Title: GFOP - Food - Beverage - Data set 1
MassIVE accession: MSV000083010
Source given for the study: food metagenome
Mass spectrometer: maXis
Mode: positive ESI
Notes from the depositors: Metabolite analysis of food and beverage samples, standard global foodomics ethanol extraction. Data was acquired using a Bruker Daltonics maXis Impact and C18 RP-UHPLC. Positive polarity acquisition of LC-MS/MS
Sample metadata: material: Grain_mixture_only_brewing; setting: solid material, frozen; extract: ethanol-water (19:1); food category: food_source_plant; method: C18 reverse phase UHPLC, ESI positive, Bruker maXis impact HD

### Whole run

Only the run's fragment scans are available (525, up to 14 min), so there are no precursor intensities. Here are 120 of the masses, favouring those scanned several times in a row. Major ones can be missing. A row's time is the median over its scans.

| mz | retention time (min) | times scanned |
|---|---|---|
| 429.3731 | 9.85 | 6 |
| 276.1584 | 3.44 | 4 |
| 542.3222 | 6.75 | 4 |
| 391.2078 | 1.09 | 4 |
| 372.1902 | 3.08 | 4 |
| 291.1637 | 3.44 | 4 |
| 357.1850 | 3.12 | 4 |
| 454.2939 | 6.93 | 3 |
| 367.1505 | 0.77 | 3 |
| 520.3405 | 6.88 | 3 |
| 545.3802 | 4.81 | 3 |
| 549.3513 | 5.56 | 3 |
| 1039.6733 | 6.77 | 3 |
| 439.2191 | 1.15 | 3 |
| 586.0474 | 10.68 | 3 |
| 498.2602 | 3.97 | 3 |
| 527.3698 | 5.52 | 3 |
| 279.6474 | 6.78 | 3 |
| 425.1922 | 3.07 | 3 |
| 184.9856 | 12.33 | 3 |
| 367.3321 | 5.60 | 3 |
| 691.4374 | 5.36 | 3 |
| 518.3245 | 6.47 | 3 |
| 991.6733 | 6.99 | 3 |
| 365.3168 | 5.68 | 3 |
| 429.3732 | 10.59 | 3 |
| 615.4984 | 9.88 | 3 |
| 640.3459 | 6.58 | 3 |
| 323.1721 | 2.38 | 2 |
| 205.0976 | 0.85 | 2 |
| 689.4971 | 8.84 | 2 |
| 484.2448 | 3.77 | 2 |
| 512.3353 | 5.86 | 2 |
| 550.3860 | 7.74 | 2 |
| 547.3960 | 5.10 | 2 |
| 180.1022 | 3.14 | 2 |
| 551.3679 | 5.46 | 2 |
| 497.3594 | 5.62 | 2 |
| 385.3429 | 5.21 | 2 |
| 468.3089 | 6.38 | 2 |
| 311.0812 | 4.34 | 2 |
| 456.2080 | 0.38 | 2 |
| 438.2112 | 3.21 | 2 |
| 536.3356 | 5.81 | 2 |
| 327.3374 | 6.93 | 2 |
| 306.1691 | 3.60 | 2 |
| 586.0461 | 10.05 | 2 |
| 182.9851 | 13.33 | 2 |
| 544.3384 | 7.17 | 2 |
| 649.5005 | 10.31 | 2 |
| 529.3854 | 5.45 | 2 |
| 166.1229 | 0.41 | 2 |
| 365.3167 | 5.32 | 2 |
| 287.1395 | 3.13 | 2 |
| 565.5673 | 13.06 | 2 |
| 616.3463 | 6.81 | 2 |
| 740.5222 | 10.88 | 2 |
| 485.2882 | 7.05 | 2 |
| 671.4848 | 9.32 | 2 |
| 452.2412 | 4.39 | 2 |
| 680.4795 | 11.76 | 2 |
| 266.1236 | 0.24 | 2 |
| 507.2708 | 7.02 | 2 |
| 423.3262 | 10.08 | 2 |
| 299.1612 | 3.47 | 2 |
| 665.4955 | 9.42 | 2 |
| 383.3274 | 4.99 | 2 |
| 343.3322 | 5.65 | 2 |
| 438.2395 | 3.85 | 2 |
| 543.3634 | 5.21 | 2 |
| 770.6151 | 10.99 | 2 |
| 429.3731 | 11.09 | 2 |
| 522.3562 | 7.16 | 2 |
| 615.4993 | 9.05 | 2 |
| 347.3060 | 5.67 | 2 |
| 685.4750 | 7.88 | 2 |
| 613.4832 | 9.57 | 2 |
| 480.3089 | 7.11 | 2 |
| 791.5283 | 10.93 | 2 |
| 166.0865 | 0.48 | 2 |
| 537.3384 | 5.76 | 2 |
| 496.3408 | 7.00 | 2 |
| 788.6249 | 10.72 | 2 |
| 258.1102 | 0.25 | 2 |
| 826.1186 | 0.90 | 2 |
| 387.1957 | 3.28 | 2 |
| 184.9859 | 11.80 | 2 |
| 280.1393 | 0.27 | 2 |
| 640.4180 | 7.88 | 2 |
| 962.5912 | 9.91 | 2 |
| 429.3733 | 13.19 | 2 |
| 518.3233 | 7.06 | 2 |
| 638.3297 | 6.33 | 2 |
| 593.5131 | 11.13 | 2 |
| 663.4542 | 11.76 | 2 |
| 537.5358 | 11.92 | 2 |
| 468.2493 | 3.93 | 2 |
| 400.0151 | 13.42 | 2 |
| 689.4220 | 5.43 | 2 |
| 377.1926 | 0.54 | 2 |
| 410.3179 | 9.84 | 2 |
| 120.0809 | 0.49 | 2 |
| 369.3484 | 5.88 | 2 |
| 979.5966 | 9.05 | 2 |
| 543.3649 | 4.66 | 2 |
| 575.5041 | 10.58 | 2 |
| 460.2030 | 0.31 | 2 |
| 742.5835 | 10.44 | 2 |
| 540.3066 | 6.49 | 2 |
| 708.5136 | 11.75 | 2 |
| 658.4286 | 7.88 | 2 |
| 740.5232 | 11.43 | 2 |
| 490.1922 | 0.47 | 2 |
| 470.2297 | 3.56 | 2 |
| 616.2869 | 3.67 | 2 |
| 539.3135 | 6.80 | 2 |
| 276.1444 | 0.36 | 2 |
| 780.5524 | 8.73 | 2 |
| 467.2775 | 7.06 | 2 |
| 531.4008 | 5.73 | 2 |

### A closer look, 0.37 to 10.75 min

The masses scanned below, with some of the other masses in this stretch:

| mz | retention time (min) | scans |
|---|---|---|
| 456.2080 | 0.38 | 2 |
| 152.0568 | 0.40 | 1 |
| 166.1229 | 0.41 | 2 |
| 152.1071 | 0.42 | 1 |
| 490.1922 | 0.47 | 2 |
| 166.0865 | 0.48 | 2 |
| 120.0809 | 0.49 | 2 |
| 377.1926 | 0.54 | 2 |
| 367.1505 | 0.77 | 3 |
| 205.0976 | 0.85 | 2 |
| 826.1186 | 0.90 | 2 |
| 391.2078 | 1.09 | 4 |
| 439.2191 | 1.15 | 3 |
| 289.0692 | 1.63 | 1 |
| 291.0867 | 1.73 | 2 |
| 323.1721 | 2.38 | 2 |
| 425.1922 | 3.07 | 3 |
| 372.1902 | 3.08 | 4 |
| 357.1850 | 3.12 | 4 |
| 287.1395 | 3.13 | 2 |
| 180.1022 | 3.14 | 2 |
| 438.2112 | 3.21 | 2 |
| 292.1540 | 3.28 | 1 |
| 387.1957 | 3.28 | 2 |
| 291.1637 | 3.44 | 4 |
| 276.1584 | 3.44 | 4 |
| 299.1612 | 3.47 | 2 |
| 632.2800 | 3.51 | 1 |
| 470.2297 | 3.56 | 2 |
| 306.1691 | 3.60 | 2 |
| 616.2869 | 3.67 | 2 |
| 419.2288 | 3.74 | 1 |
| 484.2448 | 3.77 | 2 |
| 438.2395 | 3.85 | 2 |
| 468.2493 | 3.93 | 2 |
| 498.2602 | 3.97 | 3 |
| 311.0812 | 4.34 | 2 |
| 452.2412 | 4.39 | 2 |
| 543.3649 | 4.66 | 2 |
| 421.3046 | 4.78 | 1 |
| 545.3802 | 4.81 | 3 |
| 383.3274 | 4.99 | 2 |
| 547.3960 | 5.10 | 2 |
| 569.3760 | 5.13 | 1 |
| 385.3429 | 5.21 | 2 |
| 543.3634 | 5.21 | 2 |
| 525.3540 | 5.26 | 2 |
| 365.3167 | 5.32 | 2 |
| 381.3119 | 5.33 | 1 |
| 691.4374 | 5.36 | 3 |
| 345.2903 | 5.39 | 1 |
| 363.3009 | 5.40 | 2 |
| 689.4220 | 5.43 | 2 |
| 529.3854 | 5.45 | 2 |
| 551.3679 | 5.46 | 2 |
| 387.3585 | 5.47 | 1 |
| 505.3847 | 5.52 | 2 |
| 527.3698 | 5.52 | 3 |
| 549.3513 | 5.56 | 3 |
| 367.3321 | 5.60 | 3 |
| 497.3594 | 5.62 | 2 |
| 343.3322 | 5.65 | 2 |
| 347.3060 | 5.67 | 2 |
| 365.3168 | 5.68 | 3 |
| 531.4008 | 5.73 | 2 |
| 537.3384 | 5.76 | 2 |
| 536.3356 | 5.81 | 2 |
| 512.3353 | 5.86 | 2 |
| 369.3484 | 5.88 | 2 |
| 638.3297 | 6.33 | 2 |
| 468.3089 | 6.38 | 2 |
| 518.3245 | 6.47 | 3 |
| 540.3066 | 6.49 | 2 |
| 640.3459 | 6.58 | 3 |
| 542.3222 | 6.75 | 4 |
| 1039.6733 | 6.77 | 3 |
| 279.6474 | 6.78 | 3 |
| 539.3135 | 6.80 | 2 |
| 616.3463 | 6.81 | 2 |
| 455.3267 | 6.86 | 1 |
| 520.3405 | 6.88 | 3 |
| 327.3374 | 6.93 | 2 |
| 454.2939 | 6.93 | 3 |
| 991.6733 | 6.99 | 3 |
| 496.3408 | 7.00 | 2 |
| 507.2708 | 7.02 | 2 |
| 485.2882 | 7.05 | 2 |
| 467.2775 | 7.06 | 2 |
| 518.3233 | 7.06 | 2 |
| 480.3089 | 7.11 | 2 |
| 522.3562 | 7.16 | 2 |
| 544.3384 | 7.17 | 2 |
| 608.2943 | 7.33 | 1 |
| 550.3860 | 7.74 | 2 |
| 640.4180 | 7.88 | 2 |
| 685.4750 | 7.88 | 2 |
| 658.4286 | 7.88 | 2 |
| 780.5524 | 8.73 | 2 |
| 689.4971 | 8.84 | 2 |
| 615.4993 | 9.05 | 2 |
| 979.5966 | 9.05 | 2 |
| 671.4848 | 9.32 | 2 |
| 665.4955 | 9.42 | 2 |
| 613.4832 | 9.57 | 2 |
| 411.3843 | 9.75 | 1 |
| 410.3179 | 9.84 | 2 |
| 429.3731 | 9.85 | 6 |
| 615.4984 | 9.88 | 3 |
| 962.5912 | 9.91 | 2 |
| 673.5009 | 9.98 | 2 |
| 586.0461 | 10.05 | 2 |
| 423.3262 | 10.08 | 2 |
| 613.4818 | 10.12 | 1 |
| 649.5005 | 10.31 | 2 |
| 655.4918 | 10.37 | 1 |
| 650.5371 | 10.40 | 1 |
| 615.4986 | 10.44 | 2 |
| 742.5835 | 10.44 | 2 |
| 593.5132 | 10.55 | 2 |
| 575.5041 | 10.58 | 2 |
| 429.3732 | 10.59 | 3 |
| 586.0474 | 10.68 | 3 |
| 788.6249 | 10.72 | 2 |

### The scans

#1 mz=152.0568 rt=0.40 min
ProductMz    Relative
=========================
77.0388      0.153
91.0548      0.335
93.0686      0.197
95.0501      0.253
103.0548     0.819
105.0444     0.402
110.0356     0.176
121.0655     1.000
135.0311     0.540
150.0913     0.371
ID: Composition C5H6N5O+; not identified further. Some main peaks are unassigned, so the spectrum may be mixed.

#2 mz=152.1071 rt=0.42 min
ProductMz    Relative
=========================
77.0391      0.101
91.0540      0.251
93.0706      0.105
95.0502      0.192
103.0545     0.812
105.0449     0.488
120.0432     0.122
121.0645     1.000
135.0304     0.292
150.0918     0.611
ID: Composition C9H14NO+; not identified further. This scan alone may not settle the call. Confidence 0.96.
Assigned peaks: 77.0391 = C6H5+ (loss of C3H9NO) | 91.0540 = C7H7+ (loss of C2H7NO) | 93.0706 = C7H9+ (loss of C2H5NO) | 95.0502 = C6H7O+ (loss of C3H7N) | 103.0545 = C8H7+ | 121.0645 = C8H9O+ (loss of CH5N)

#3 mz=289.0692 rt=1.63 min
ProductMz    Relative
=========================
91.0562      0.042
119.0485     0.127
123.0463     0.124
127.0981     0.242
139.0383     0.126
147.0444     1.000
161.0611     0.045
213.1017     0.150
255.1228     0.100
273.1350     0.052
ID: Best ion formula, uncertain: C13H14NaO6+. This ion alone may not settle the call. Confidence 0.60.
Assigned peaks: 119.0485 = C8H7O+ | 139.0383 = C7H7O3+ | 147.0444 = C9H7O2+

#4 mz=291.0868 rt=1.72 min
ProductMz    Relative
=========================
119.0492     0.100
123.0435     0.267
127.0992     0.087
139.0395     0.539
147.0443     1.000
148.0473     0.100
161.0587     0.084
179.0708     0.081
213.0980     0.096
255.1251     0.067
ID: [M+H]+ of C15H14O6; a weak lead is epicatechin, Oc1cc(O)c2c(c1)OC(c1ccc(O)c(O)c1)C(O)C2 or something close to it. Confidence 0.64. Likely class: Flavonoids.
Assigned peaks: 119.0492 = C8H7O+ | 123.0435 = C7H7O2+ | 139.0395 = C7H7O3+ | 147.0443 = C9H7O2+ | 179.0708 = C10H11O3+
Possible structures for C15H14O6 [M+H]+ (probability): epicatechin, Oc1cc(O)c2c(c1)OC(c1ccc(O)c(O)c1)C(O)C2, p=0.42 | Oc1cc(O)c(CC2OC2c2ccc(O)c(O)c2)c(O)c1, p=0.05 | none of these, p=0.53

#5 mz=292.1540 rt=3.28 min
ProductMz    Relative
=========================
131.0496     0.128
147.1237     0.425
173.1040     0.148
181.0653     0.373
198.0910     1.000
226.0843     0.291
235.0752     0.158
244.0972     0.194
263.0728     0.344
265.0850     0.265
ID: By mass alone: 147.1237 C5H15N4O+.

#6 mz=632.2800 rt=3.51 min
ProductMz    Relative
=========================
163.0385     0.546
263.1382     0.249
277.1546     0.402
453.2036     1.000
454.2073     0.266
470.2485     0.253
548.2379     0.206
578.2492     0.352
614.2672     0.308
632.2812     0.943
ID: Neutral losses: 3 H2O to 578.2492.

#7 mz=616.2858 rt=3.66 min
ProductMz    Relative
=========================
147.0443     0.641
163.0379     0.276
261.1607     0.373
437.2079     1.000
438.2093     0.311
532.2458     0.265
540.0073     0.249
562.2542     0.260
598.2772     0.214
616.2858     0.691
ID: Neutral losses: 3 H2O to 562.2542.

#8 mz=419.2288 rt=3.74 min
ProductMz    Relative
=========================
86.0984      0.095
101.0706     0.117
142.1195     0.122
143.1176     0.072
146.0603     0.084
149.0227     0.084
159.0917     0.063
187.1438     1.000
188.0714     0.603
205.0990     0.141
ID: Likely formula C21H30N4O5 ([M+H]+, ion C21H31N4O5+). Confidence 0.99.
Assigned peaks: 101.0706 = C4H9N2O+ | 143.1176 = C7H15N2O+ | 146.0603 = C9H8NO+ | 149.0227 = C8H5O3+ | 159.0917 = C10H11N2+ | 187.1438 = C9H19N2O2+ | 188.0714 = C11H10NO2+
Possible structures for C21H30N4O5 [M+H]+ (probability): CC(C)CC(NC(=O)C(N)C(C)O)C(=O)NC(Cc1c[nH]c2ccccc12)C(=O)O, p=0.06 | CCC(C)C(NC(=O)C(N)C(C)O)C(=O)NC(Cc1c[nH]c2ccccc12)C(=O)O, p=0.05 | none of these, p=0.89

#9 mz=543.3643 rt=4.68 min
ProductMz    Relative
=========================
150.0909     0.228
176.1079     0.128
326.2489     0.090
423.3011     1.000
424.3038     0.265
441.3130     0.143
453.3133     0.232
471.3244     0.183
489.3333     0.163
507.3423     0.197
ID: Neutral losses: 2 H2O to 507.3423, 3 H2O to 489.3333.

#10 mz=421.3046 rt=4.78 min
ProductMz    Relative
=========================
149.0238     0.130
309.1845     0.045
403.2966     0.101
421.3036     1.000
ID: Composition C22H42N2NaO4+; not identified further. This ion alone may not settle the call.

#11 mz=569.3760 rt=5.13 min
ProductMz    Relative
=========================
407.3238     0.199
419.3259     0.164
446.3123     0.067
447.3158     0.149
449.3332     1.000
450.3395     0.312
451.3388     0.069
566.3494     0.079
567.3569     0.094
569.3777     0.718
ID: Best ion formula, uncertain: C28H54N2NaO8+. This ion alone may not settle the call.

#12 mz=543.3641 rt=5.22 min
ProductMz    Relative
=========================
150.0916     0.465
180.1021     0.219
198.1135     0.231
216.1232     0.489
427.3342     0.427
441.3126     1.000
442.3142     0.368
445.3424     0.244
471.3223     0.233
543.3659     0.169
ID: Best ion formula, uncertain: C28H51N2O8+. This ion alone may not settle the call. Confidence 0.74.
Assigned peaks: 150.0916 = C9H12NO+ | 180.1021 = C10H14NO2+ | 198.1135 = C10H16NO3+ | 216.1232 = C10H18NO4+ | 441.3126 = C27H41N2O3+ | 445.3424 = C27H45N2O3+ | 471.3223 = C28H43N2O4+ | 543.3659 = precursor

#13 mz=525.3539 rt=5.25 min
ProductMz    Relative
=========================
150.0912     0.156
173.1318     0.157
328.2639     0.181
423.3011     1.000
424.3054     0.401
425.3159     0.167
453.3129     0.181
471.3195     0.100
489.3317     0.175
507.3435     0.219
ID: Likely formula C28H48N2O7 ([M+H]+, ion C28H49N2O7+). Confidence 0.76.
Assigned peaks: 150.0912 = C9H12NO+ | 173.1318 = C13H17+ | 328.2639 = C22H34NO+ | 423.3011 = C27H39N2O2+ | 425.3159 = C27H41N2O2+ | 453.3129 = C28H41N2O3+ | 489.3317 = C28H45N2O5+ (loss of 2 H2O) | 507.3435 = C28H47N2O6+ (loss of H2O)

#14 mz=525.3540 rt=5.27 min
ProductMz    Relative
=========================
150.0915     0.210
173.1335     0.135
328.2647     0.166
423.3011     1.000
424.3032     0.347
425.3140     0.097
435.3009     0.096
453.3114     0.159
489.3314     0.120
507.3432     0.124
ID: Likely formula C28H48N2O7 ([M+H]+, ion C28H49N2O7+). Confidence 0.77.
Assigned peaks: 150.0915 = C9H12NO+ | 173.1335 = C13H17+ | 328.2647 = C22H34NO+ | 423.3011 = C27H39N2O2+ | 435.3009 = C28H39N2O2+ | 453.3114 = C28H41N2O3+ | 489.3314 = C28H45N2O5+ (loss of 2 H2O) | 507.3432 = C28H47N2O6+ (loss of H2O)

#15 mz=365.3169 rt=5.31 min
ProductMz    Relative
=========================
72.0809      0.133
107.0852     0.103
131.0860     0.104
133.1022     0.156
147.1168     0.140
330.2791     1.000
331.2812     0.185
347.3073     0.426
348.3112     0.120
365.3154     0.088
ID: A weak lead: FA 18:3;O amide of putrescine, C22H40N2O2, [M+H]+. Confidence 0.84.
Assigned peaks: 72.0809 = C4H10N+ | 107.0852 = C8H11+ | 131.0860 = C10H11+ | 133.1022 = C10H13+ | 147.1168 = C11H15+ | 330.2791 = C22H36NO+ (loss of H2O + NH3) | 365.3154 = precursor

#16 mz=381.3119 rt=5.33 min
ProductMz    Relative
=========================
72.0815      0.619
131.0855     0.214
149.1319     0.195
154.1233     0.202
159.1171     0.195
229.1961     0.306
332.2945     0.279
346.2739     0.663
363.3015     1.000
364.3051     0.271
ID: Best ion formula, uncertain: C22H41N2O3+. Confidence 0.80.
Assigned peaks: 72.0815 = C4H10N+ | 131.0855 = C10H11+ | 149.1319 = C11H17+ | 154.1233 = C9H16NO+ | 159.1171 = C12H15+ | 346.2739 = C22H36NO2+ (loss of H2O + NH3) | 363.3015 = C22H39N2O2+ (loss of H2O)

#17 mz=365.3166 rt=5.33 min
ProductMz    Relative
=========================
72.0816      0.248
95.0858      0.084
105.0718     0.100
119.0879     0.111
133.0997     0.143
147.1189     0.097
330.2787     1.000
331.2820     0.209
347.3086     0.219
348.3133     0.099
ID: Neutral losses: H2O + NH3 to 330.2787. Tentative formulas, best first: C22H41N2O2+ 0.85. If right, neutral C22H40N2O2, [M+H]+. Under C22H41N2O2+: assigned product ions: 330.2787 C22H36NO+, 95.0858 C7H11+, 72.0816 C4H10N+.

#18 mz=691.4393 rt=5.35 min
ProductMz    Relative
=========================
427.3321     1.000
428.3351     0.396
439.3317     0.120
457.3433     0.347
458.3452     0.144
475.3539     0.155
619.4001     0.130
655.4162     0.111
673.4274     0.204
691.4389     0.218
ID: Neutral losses: H2O to 673.4274.

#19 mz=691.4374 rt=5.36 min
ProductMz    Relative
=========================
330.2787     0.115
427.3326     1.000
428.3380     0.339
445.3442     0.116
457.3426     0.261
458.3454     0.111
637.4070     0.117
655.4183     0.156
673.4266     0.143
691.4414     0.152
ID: Neutral losses: H2O to 673.4266, 3 H2O to 637.4070.

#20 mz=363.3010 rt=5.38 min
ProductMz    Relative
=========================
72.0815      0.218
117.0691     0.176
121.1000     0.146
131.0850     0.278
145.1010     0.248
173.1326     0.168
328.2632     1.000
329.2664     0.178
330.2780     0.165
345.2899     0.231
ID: A weak lead: FA 18:4;O amide of putrescine, C22H38N2O2, [M+H]+. Confidence 0.77.
Assigned peaks: 72.0815 = C4H10N+ | 117.0691 = C9H9+ | 131.0850 = C10H11+ | 145.1010 = C11H13+ | 173.1326 = C13H17+ | 328.2632 = C22H34NO+ (loss of H2O + NH3) | 345.2899 = C22H37N2O+ (loss of H2O)

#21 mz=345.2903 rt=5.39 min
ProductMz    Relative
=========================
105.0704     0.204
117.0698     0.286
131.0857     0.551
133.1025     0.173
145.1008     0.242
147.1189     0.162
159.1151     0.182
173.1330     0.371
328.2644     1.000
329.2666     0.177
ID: Comes out with scan 20, and together they fit one molecule, C22H38N2O2, as [M+H]+ there and [M+H-H2O]+ here. Without that clue: Likely the lipid FA 20:5 amide of ethylenediamine (C22H36N2O, [M+H]+). Confidence 0.76.
Assigned peaks: 105.0704 = C8H9+ | 117.0698 = C9H9+ | 131.0857 = C10H11+ | 145.1008 = C11H13+ | 173.1330 = C13H17+ | 328.2644 = C22H34NO+ (loss of NH3)

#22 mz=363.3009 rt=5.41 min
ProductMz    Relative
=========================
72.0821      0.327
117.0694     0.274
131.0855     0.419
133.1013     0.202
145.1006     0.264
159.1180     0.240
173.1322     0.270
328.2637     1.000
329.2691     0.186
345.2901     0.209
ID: A weak lead: FA 18:4;O amide of putrescine, C22H38N2O2, [M+H]+. Confidence 0.77.
Assigned peaks: 117.0694 = C9H9+ | 131.0855 = C10H11+ | 133.1013 = C10H13+ | 145.1006 = C11H13+ | 173.1322 = C13H17+ | 328.2637 = C22H34NO+ (loss of H2O + NH3) | 345.2901 = C22H37N2O+ (loss of H2O)

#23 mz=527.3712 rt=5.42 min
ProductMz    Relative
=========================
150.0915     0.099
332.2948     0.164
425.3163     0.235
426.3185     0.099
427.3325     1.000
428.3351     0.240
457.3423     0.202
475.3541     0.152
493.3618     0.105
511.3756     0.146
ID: Likely formula C28H50N2O7 ([M+H]+, ion C28H51N2O7+). This scan alone may not settle the call. Confidence 0.71.
Assigned peaks: 150.0915 = C9H12NO+ | 332.2948 = C22H38NO+ | 425.3163 = C27H41N2O2+ | 427.3325 = C27H43N2O2+

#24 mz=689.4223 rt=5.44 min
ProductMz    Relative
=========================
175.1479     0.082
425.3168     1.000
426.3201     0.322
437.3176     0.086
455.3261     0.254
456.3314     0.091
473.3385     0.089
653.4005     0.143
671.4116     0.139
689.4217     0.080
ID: Neutral losses: H2O to 671.4116, 2 H2O to 653.4005.

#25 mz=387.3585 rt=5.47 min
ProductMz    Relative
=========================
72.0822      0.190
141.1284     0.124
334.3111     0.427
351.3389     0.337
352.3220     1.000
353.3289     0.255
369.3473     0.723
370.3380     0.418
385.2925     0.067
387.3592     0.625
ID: Neutral losses: H2O to 369.3473, H2O + NH3 to 352.3220. Tentative formulas, best first: C22H47N2O3+ 0.90. If right, neutral C22H46N2O3, [M+H]+. Under C22H47N2O3+: assigned product ions: 369.3473 C22H45N2O2+, 352.3220 C22H42NO2+, 334.3111 C22H40NO+, 141.1284 C9H17O+.

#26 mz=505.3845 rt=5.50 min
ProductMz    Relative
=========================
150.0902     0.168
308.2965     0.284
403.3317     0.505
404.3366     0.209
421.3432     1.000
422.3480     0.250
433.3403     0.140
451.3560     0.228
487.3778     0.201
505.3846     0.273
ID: Tentative formulas, best first: C26H53N2O7+ 0.34.

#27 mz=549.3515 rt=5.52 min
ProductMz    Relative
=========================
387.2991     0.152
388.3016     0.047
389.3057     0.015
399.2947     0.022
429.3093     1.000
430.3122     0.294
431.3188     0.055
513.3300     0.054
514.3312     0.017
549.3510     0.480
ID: Elutes with scan 23, and the two masses fit one molecule, C28H50N2O7, as [M+H]+ there and [M+Na]+ here. The ion is then C28H50N2NaO7+.
Assigned peaks: 387.2991 = C22H40N2NaO2+ | 429.3093 = C24H42N2NaO3+ | 549.3510 = precursor

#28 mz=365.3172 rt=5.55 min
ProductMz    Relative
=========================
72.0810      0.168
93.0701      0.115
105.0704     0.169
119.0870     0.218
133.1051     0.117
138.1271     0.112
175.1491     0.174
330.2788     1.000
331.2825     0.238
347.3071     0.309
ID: A weak lead: FA 18:3;O amide of putrescine, C22H40N2O2, [M+H]+. Confidence 0.86.
Assigned peaks: 72.0810 = C4H10N+ | 93.0701 = C7H9+ | 105.0704 = C8H9+ | 138.1271 = C9H16N+ | 175.1491 = C13H19+ | 330.2788 = C22H36NO+ (loss of H2O + NH3) | 347.3071 = C22H39N2O+ (loss of H2O)

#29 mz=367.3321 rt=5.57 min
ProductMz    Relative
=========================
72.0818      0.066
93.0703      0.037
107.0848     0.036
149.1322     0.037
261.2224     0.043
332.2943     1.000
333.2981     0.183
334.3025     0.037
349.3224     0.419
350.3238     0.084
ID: Likely formula C22H42N2O2 ([M+H]+, ion C22H43N2O2+). Confidence 0.84.
Assigned peaks: 72.0818 = C4H10N+ | 332.2943 = C22H38NO+ (loss of H2O + NH3) | 349.3224 = C22H41N2O+ (loss of H2O)

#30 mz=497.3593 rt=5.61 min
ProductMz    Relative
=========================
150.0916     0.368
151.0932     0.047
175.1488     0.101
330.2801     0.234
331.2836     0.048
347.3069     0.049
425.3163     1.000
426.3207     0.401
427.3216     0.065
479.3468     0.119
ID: Best ion formula, uncertain: C27H49N2O6+. Confidence 0.54.
Assigned peaks: 150.0916 = C9H12NO+ | 175.1488 = C13H19+ | 330.2801 = C22H36NO+ | 347.3069 = C22H39N2O+ | 425.3163 = C27H41N2O2+ | 479.3468 = C27H47N2O5+ (loss of H2O)

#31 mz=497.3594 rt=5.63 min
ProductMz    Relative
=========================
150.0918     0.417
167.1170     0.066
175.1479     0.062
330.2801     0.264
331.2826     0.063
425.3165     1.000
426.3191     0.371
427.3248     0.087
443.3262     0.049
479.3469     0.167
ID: Best ion formula, uncertain: C27H49N2O6+. Confidence 0.54.
Assigned peaks: 150.0918 = C9H12NO+ | 175.1479 = C13H19+ | 330.2801 = C22H36NO+ | 425.3165 = C27H41N2O2+ | 443.3262 = C27H43N2O3+ (loss of 3 H2O) | 479.3469 = C27H47N2O5+ (loss of H2O)

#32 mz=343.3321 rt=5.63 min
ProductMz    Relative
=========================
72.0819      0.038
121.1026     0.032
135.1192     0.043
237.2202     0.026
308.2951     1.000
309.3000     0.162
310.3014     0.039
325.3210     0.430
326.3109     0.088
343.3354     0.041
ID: Neutral losses: H2O to 325.3210, H2O + NH3 to 308.2951. Tentative formulas, best first: C20H43N2O2+ 0.95. If right, neutral C20H42N2O2, [M+H]+. Under C20H43N2O2+: assigned product ions: 325.3210 C20H41N2O+, 308.2951 C20H38NO+.

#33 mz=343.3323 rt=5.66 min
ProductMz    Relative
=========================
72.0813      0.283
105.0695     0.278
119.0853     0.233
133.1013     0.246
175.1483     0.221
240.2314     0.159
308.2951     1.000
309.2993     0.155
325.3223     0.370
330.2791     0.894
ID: Best ion formula, uncertain: C20H43N2O2+. Confidence 0.56.
Assigned peaks: 72.0813 = C4H10N+ | 105.0695 = C8H9+ | 119.0853 = C9H11+ | 133.1013 = C10H13+ | 175.1483 = C13H19+ | 308.2951 = C20H38NO+ (loss of H2O + NH3) | 325.3223 = C20H41N2O+ (loss of H2O)

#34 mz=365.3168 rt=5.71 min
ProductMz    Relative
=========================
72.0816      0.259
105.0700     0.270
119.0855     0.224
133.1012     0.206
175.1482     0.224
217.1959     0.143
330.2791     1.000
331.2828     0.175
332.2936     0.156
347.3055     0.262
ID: A weak lead: FA 18:3;O amide of putrescine, C22H40N2O2, [M+H]+. Confidence 0.87.
Assigned peaks: 72.0816 = C4H10N+ | 105.0700 = C8H9+ | 119.0855 = C9H11+ | 133.1012 = C10H13+ | 175.1482 = C13H19+ | 217.1959 = C16H25+ | 330.2791 = C22H36NO+ (loss of H2O + NH3) | 347.3055 = C22H39N2O+ (loss of H2O)

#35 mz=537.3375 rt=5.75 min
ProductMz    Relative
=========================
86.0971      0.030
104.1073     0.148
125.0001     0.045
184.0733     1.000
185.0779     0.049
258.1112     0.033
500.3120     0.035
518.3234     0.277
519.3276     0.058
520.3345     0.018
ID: Best ion formula, uncertain: C26H51NO8P+. The selected precursor is its M+1 isotope peak. Confidence 0.63.

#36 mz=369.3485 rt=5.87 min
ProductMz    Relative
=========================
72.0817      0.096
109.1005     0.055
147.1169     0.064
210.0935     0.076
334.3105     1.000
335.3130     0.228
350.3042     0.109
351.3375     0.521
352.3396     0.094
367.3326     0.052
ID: A weak lead: FA 18:1;O amide of putrescine, C22H44N2O2, [M+H]+. Confidence 0.80.
Assigned peaks: 72.0817 = C4H10N+ | 109.1005 = C8H13+ | 147.1169 = C11H15+ | 334.3105 = C22H40NO+ (loss of H2O + NH3) | 351.3375 = C22H43N2O+ (loss of H2O)

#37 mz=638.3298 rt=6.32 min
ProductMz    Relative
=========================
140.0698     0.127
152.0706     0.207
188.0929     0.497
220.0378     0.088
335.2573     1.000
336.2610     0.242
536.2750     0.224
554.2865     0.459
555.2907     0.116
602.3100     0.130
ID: [M+H]+ of C29H52NO12P; a weak lead is Hexosyl LPE 18:3, CCC=CCC=CCC=CCCCCCCCC(=O)OC(CO)COP(=O)(O)OCCNC1OC(CO)C(O)C(O)C1O or something close to it. Confidence 0.57.
Assigned peaks: 140.0698 = C7H10NO2+ | 152.0706 = C8H10NO2+ | 188.0929 = C8H14NO4+ | 220.0378 = C7H11NO5P+ | 335.2573 = C21H35O3+ | 536.2750 = C25H45O10P+• | 554.2865 = C28H45NO8P+ | 602.3100 = C29H49NO10P+ (loss of 2 H2O)
Possible structures for C29H52NO12P [M+H]+ (probability): Hexosyl LPE 18:3, CCC=CCC=CCC=CCCCCCCCC(=O)OC(CO)COP(=O)(O)OCCNC1OC(CO)C(O)C(O)C1O, p=0.19 | CCC=CCC=CCC=CCCCCCCCC(=O)OCC(O)COP(=O)(O)OCCNCC1(O)OCC(O)C(O)C1O (in silico), p=0.07 | CCC=CCC=CCC=CCCCCCCCC(=O)OC(CO)COP(=O)(O)OCCNCC1(O)OCC(O)C(O)C1O (in silico), p=0.04 | none of these, p=0.70

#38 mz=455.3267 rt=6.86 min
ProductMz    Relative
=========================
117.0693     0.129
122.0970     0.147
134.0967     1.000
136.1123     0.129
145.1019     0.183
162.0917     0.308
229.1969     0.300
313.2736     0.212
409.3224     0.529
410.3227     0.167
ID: Tentative formulas, best first: C28H43N2O3+ 0.82. If right, neutral C28H42N2O3, [M+H]+. Under C28H43N2O3+: assigned ions: 409.3224 C27H41N2O+, 313.2736 C19H37O3+, 162.0917 C10H12NO+, 145.1019 C11H13+, 136.1123 C9H14N+, 134.0967 C9H12N+, 122.0970 C8H12N+, 117.0693 C9H9+.

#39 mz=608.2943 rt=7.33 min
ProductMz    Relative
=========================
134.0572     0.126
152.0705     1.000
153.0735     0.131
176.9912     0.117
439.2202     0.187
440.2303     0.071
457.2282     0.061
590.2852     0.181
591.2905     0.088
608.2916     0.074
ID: Best ion formula, uncertain: C29H48NNaO9P+. Confidence 0.55.
Assigned peaks: 134.0572 = C6H9NNaO+ | 152.0705 = C8H10NO2+ | 590.2852 = C29H46NNaO8P+ (loss of H2O) | 608.2916 = precursor

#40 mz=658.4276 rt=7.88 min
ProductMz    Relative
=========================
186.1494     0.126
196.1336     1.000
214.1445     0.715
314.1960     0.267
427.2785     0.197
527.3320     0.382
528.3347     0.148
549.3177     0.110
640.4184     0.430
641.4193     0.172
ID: Likely formula C33H59N3O10 ([M+H]+, ion C33H60N3O10+). Confidence 0.70.
Assigned peaks: 186.1494 = C10H20NO2+ | 196.1336 = C11H18NO2+ | 214.1445 = C11H20NO3+ | 314.1960 = C16H28NO5+ | 527.3320 = C27H47N2O8+ | 640.4184 = C33H58N3O9+ (loss of H2O)
Possible structures for C33H59N3O10 [M+H]+ (probability): CC(C)C(O)C(=O)N(C)C(C(=O)OC(C(=O)N(C)C(C(=O)OC(C(=O)N(C)C(C(=O)O)C(C)C)C(C)C)C(C)C)C(C)C)C(C)C (in silico), p=0.20 | none of these, p=0.80

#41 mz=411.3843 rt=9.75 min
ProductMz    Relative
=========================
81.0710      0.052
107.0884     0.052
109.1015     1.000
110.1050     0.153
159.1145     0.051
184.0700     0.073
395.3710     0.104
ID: Composition C26H51O3+; not identified further. This scan alone may not settle the call. Confidence 0.96.
Assigned peaks: 109.1015 = C8H13+

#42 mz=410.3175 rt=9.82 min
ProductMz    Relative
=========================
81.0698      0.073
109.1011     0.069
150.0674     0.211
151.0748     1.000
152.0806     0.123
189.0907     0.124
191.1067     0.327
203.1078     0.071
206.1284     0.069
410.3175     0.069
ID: By mass alone: 109.1011 C8H13+, 81.0698 C6H9+.

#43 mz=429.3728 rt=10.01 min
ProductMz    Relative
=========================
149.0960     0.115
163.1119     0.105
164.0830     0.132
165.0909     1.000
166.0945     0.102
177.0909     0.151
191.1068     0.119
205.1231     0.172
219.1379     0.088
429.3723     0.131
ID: Likely formula C29H48O2 ([M+H]+, ion C29H49O2+). Confidence 0.73.
Assigned peaks: 149.0960 = C10H13O+ | 163.1119 = C11H15O+ | 164.0830 = C10H12O2+• | 165.0909 = C10H13O2+ | 177.0909 = C11H13O2+ | 191.1068 = C12H15O2+ | 205.1231 = C13H17O2+ | 219.1379 = C14H19O2+ | 429.3723 = precursor

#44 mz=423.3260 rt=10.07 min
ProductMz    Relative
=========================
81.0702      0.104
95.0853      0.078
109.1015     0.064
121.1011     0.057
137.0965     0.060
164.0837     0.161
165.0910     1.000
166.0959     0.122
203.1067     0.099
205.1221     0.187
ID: Best ion formula, uncertain: C29H43O2+. Confidence 0.69.
Assigned peaks: 81.0702 = C6H9+ | 95.0853 = C7H11+ | 109.1015 = C8H13+ | 121.1011 = C9H13+ | 137.0965 = C9H13O+ | 164.0837 = C10H12O2+• | 165.0910 = C10H13O2+ | 203.1067 = C13H15O2+ | 205.1221 = C13H17O2+
Possible structures (probability): Vatiquinone, CC(C)=CCCC(C)=CCCC(C)=CCCC(C)(O)CCC1=C(C)C(=O)C(C)=C(C)C1=O as [M+H-H2O]+, p=0.07 | CC(C=CC1C(C)CCCC1(C)C)=CC=CC1(C)CCc2c(C)c(O)c(C)c(C)c2O1 as [M+H]+, p=0.06 | CC(C)=CCCC(C)=CCCC(C)=CC=CC1(C)CCc2c(C)c(O)c(C)c(C)c2O1 as [M+H]+ (in silico), p=0.04 | none of these, p=0.83

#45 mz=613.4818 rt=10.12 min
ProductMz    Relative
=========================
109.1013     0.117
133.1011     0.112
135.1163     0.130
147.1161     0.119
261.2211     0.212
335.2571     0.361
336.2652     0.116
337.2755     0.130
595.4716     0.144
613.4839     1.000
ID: Composition C39H65O5+; not identified further. Confidence 0.99.
Assigned peaks: 109.1013 = C8H13+ | 133.1011 = C10H13+ | 135.1163 = C10H15+ | 147.1161 = C11H15+ | 261.2211 = C18H29O+ | 336.2652 = C21H36O3+• | 595.4716 = C39H63O4+ (loss of H2O) | 613.4839 = precursor

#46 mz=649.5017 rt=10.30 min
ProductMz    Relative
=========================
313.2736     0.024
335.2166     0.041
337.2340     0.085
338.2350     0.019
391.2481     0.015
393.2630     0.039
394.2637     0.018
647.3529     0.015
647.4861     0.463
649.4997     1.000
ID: Best ion formula, uncertain: C37H70NaO7+.

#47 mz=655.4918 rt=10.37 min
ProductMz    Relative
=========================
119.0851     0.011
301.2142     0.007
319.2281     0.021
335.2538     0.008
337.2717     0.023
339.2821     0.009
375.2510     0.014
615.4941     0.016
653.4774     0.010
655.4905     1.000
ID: Best ion formula, uncertain: C39H68NaO6+. Confidence 0.75.
Assigned peaks: 119.0851 = C9H11+ | 301.2142 = C18H30NaO2+ | 319.2281 = C20H31O3+ | 337.2717 = C19H38NaO3+ | 375.2510 = C21H36NaO4+ | 655.4905 = precursor

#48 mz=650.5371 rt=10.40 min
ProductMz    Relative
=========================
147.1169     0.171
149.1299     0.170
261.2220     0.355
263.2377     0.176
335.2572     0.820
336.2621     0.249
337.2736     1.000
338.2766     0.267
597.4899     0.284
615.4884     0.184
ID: Likely formula C39H68O6 ([M+NH4]+, ion C39H72NO6+).

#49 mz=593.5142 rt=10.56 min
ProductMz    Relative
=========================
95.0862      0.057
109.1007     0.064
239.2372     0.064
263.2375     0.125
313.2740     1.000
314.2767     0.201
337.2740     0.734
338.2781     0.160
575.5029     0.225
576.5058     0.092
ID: Best ion formula, uncertain: C37H69O5+.
Assigned peaks: 95.0862 = C7H11+ | 109.1007 = C8H13+ | 239.2372 = C16H31O+ | 263.2375 = C18H31O+ | 313.2740 = C19H37O3+ | 337.2740 = C21H37O3+ | 575.5029 = C37H67O4+ (loss of H2O)

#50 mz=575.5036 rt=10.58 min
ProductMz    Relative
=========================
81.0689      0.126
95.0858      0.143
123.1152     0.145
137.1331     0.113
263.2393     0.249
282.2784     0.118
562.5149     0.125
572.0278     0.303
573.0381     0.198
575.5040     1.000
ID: Best ion formula, uncertain: C37H67O4+. This scan alone may not settle the call.

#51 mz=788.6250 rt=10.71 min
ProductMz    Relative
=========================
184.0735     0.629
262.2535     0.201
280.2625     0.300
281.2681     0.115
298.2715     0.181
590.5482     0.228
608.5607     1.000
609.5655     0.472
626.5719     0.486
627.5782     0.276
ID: Neutral losses: C6H10O5 to 626.5719, C6H12O6 to 608.5607.

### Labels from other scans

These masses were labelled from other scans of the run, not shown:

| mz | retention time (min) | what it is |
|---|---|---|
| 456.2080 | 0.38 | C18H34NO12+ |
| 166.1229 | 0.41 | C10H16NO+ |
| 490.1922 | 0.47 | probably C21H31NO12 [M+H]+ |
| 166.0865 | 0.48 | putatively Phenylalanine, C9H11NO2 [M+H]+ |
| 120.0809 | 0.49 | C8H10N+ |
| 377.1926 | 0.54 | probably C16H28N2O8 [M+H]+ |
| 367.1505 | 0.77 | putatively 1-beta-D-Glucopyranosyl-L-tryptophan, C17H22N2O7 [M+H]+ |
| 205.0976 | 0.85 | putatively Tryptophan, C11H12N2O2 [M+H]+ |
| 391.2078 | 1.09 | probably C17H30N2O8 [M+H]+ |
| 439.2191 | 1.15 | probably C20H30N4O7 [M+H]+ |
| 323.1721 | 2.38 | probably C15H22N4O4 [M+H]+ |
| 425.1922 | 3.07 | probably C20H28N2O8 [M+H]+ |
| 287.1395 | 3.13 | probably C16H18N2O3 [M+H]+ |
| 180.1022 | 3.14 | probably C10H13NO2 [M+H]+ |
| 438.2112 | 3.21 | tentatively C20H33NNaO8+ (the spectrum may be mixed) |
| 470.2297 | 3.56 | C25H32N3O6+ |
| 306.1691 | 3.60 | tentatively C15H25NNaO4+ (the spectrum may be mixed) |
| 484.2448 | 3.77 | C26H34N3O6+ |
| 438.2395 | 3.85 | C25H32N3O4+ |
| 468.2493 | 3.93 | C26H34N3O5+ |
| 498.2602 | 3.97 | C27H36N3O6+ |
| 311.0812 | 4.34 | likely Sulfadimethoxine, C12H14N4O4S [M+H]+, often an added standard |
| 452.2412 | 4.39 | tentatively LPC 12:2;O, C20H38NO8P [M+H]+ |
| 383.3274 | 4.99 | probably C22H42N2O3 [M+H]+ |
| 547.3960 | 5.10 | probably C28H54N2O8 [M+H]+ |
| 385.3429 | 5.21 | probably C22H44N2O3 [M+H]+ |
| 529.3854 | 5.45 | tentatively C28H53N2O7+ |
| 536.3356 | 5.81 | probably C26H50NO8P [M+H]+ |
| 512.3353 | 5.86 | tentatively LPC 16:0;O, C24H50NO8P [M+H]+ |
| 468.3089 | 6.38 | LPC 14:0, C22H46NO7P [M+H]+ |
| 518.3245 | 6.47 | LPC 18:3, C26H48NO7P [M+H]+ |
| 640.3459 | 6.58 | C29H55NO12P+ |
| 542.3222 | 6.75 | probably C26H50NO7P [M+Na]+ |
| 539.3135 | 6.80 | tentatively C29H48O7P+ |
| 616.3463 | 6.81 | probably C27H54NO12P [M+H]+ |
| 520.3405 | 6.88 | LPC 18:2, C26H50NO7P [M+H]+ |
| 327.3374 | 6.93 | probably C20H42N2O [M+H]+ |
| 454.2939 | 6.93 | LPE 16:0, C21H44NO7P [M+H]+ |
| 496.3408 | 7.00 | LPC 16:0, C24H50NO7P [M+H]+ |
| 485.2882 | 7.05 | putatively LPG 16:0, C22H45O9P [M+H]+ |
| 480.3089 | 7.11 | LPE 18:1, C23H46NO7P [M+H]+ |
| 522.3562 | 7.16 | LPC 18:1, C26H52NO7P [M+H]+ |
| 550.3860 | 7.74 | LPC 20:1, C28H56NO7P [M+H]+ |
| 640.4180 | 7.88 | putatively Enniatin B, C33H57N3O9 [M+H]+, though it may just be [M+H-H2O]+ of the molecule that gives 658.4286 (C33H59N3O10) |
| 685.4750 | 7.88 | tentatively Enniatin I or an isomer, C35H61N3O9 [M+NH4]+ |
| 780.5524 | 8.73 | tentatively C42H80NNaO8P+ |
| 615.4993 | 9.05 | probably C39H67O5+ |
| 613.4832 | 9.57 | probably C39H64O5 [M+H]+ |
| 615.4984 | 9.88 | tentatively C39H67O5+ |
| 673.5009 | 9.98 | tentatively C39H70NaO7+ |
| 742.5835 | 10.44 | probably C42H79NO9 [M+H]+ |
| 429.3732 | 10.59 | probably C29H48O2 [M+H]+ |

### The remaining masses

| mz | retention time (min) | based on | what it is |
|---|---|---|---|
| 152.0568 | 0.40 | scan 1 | probably C5H6N5O+ (the spectrum may be mixed) |
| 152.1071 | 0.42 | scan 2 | probably C9H14NO+ |
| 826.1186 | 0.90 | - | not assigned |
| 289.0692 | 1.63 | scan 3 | tentatively C13H14NaO6+ |
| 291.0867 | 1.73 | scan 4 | tentatively epicatechin or an isomer, C15H14O6 [M+H]+ |
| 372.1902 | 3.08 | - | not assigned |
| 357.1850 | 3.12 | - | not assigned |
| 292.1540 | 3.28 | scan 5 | not assigned |
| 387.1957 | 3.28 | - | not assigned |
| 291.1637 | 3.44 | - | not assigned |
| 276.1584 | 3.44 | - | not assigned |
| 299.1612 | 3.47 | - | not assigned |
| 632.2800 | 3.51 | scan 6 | not assigned |
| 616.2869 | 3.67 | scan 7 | not assigned |
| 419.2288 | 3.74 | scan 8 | probably C21H30N4O5 [M+H]+ |
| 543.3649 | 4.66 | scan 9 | not assigned |
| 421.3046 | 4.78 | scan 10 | probably C22H42N2NaO4+ |
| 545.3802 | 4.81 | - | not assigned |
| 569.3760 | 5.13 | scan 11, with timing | probably [M+Na]+ of the molecule that gives 547.3960 (C28H54N2O8) |
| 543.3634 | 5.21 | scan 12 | tentatively C28H51N2O8+ |
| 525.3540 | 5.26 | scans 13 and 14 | probably C28H48N2O7 [M+H]+ |
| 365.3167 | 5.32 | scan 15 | tentatively FA 18:3;O amide of putrescine, C22H40N2O2 [M+H]+ |
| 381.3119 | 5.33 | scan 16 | tentatively C22H41N2O3+ |
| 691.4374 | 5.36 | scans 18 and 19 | not assigned |
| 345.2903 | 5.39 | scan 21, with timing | likely FA 20:5 amide of ethylenediamine, C22H36N2O [M+H]+, though it may just be [M+H-H2O]+ of the molecule that gives 363.3009 (tentatively FA 18:4;O amide of putrescine) |
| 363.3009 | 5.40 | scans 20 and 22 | tentatively FA 18:4;O amide of putrescine, C22H38N2O2 [M+H]+ |
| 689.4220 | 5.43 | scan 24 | not assigned |
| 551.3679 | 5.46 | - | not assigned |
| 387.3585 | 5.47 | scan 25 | not assigned |
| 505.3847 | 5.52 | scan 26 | not assigned |
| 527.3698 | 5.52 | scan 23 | probably C28H50N2O7 [M+H]+ |
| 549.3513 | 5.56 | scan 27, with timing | probably [M+Na]+ of the molecule that gives 527.3698 (C28H50N2O7) |
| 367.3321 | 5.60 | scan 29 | probably C22H42N2O2 [M+H]+ |
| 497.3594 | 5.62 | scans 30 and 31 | tentatively C27H49N2O6+ |
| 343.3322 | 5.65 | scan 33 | tentatively C20H43N2O2+ |
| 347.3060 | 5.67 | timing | probably [M+H-H2O]+ of the molecule that gives 365.3168 (tentatively FA 18:3;O amide of putrescine) |
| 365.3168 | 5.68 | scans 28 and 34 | tentatively FA 18:3;O amide of putrescine, C22H40N2O2 [M+H]+ |
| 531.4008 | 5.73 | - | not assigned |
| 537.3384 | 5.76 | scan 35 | perhaps an isotope peak of C26H51NO8P+ |
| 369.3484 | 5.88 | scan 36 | tentatively FA 18:1;O amide of putrescine, C22H44N2O2 [M+H]+ |
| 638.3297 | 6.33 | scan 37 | tentatively Hexosyl LPE 18:3 or an isomer, C29H52NO12P [M+H]+ |
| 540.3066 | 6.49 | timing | probably [M+Na]+ of the molecule that gives 518.3245 (LPC 18:3) |
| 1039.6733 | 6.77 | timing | probably [2M+H]+ of the molecule that gives 542.3222 (C26H50NO7P) |
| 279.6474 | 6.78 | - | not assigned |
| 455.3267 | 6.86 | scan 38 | not assigned |
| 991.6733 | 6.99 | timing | probably [2M+H]+ of the molecule that gives 496.3408 (LPC 16:0) |
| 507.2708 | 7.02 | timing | probably [M+Na]+ of the molecule that gives 485.2882 (putatively LPG 16:0) |
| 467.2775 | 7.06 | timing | probably [M+H-H2O]+ of the molecule that gives 485.2882 (putatively LPG 16:0) |
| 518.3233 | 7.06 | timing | probably [M+Na]+ of the molecule that gives 496.3408 (LPC 16:0) |
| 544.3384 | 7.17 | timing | probably [M+Na]+ of the molecule that gives 522.3562 (LPC 18:1) |
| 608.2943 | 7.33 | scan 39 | tentatively C29H48NNaO9P+ |
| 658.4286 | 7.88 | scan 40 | probably C33H59N3O10 [M+H]+ |
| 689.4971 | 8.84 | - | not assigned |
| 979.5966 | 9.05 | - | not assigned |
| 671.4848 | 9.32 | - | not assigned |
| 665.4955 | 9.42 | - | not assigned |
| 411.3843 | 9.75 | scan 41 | probably C26H51O3+ |
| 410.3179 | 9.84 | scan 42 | not assigned |
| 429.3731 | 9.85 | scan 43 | probably C29H48O2 [M+H]+ |
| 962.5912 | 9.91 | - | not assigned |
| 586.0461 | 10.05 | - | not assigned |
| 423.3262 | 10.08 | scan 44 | tentatively C29H43O2+ |
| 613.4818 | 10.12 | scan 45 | C39H65O5+ |
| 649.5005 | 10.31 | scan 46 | tentatively C37H70NaO7+ |
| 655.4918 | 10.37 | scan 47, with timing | probably [M+Na]+ of the molecule that gives 650.5371 (C39H68O6) |
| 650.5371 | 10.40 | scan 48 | probably C39H68O6 [M+NH4]+ |
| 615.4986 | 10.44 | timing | probably [M+H-H2O]+ of the molecule that gives 650.5371 (C39H68O6) |
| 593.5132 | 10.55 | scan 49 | tentatively C37H69O5+ |
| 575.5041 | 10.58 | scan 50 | tentatively C37H67O4+ |
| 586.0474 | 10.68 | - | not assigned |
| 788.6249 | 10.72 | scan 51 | not assigned |

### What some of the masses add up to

- At 5.10 min, 2 masses probably come from one molecule, C28H54N2O8: 547.3960 [M+H]+ and 569.3760 [M+Na]+.
- At 5.52 min, 2 masses probably come from one molecule, C28H50N2O7: 527.3698 [M+H]+ and 549.3513 [M+Na]+.
- At 5.68 min, 2 masses probably come from one molecule, tentatively FA 18:3;O amide of putrescine (C22H40N2O2): 365.3168 [M+H]+ and 347.3060 [M+H-H2O]+.
- At 6.47 min, 2 masses probably come from one molecule, LPC 18:3 (C26H48NO7P): 518.3245 [M+H]+ and 540.3066 [M+Na]+.
- At 6.75 min, 2 masses probably come from one molecule, C26H50NO7P: 542.3222 [M+Na]+ and 1039.6733 [2M+H]+.
- At 7.00 min, 3 masses probably come from one molecule, LPC 16:0 (C24H50NO7P): 496.3408 [M+H]+, 518.3233 [M+Na]+ and 991.6733 [2M+H]+.
- At 7.05 min, 3 masses probably come from one molecule, putatively LPG 16:0 (C22H45O9P): 485.2882 [M+H]+, 507.2708 [M+Na]+ and 467.2775 [M+H-H2O]+.
- At 7.16 min, 2 masses probably come from one molecule, LPC 18:1 (C26H52NO7P): 522.3562 [M+H]+ and 544.3384 [M+Na]+.
- At 10.40 min, 3 masses probably come from one molecule, C39H68O6: 650.5371 [M+NH4]+, 655.4918 [M+Na]+ and 615.4986 [M+H-H2O]+.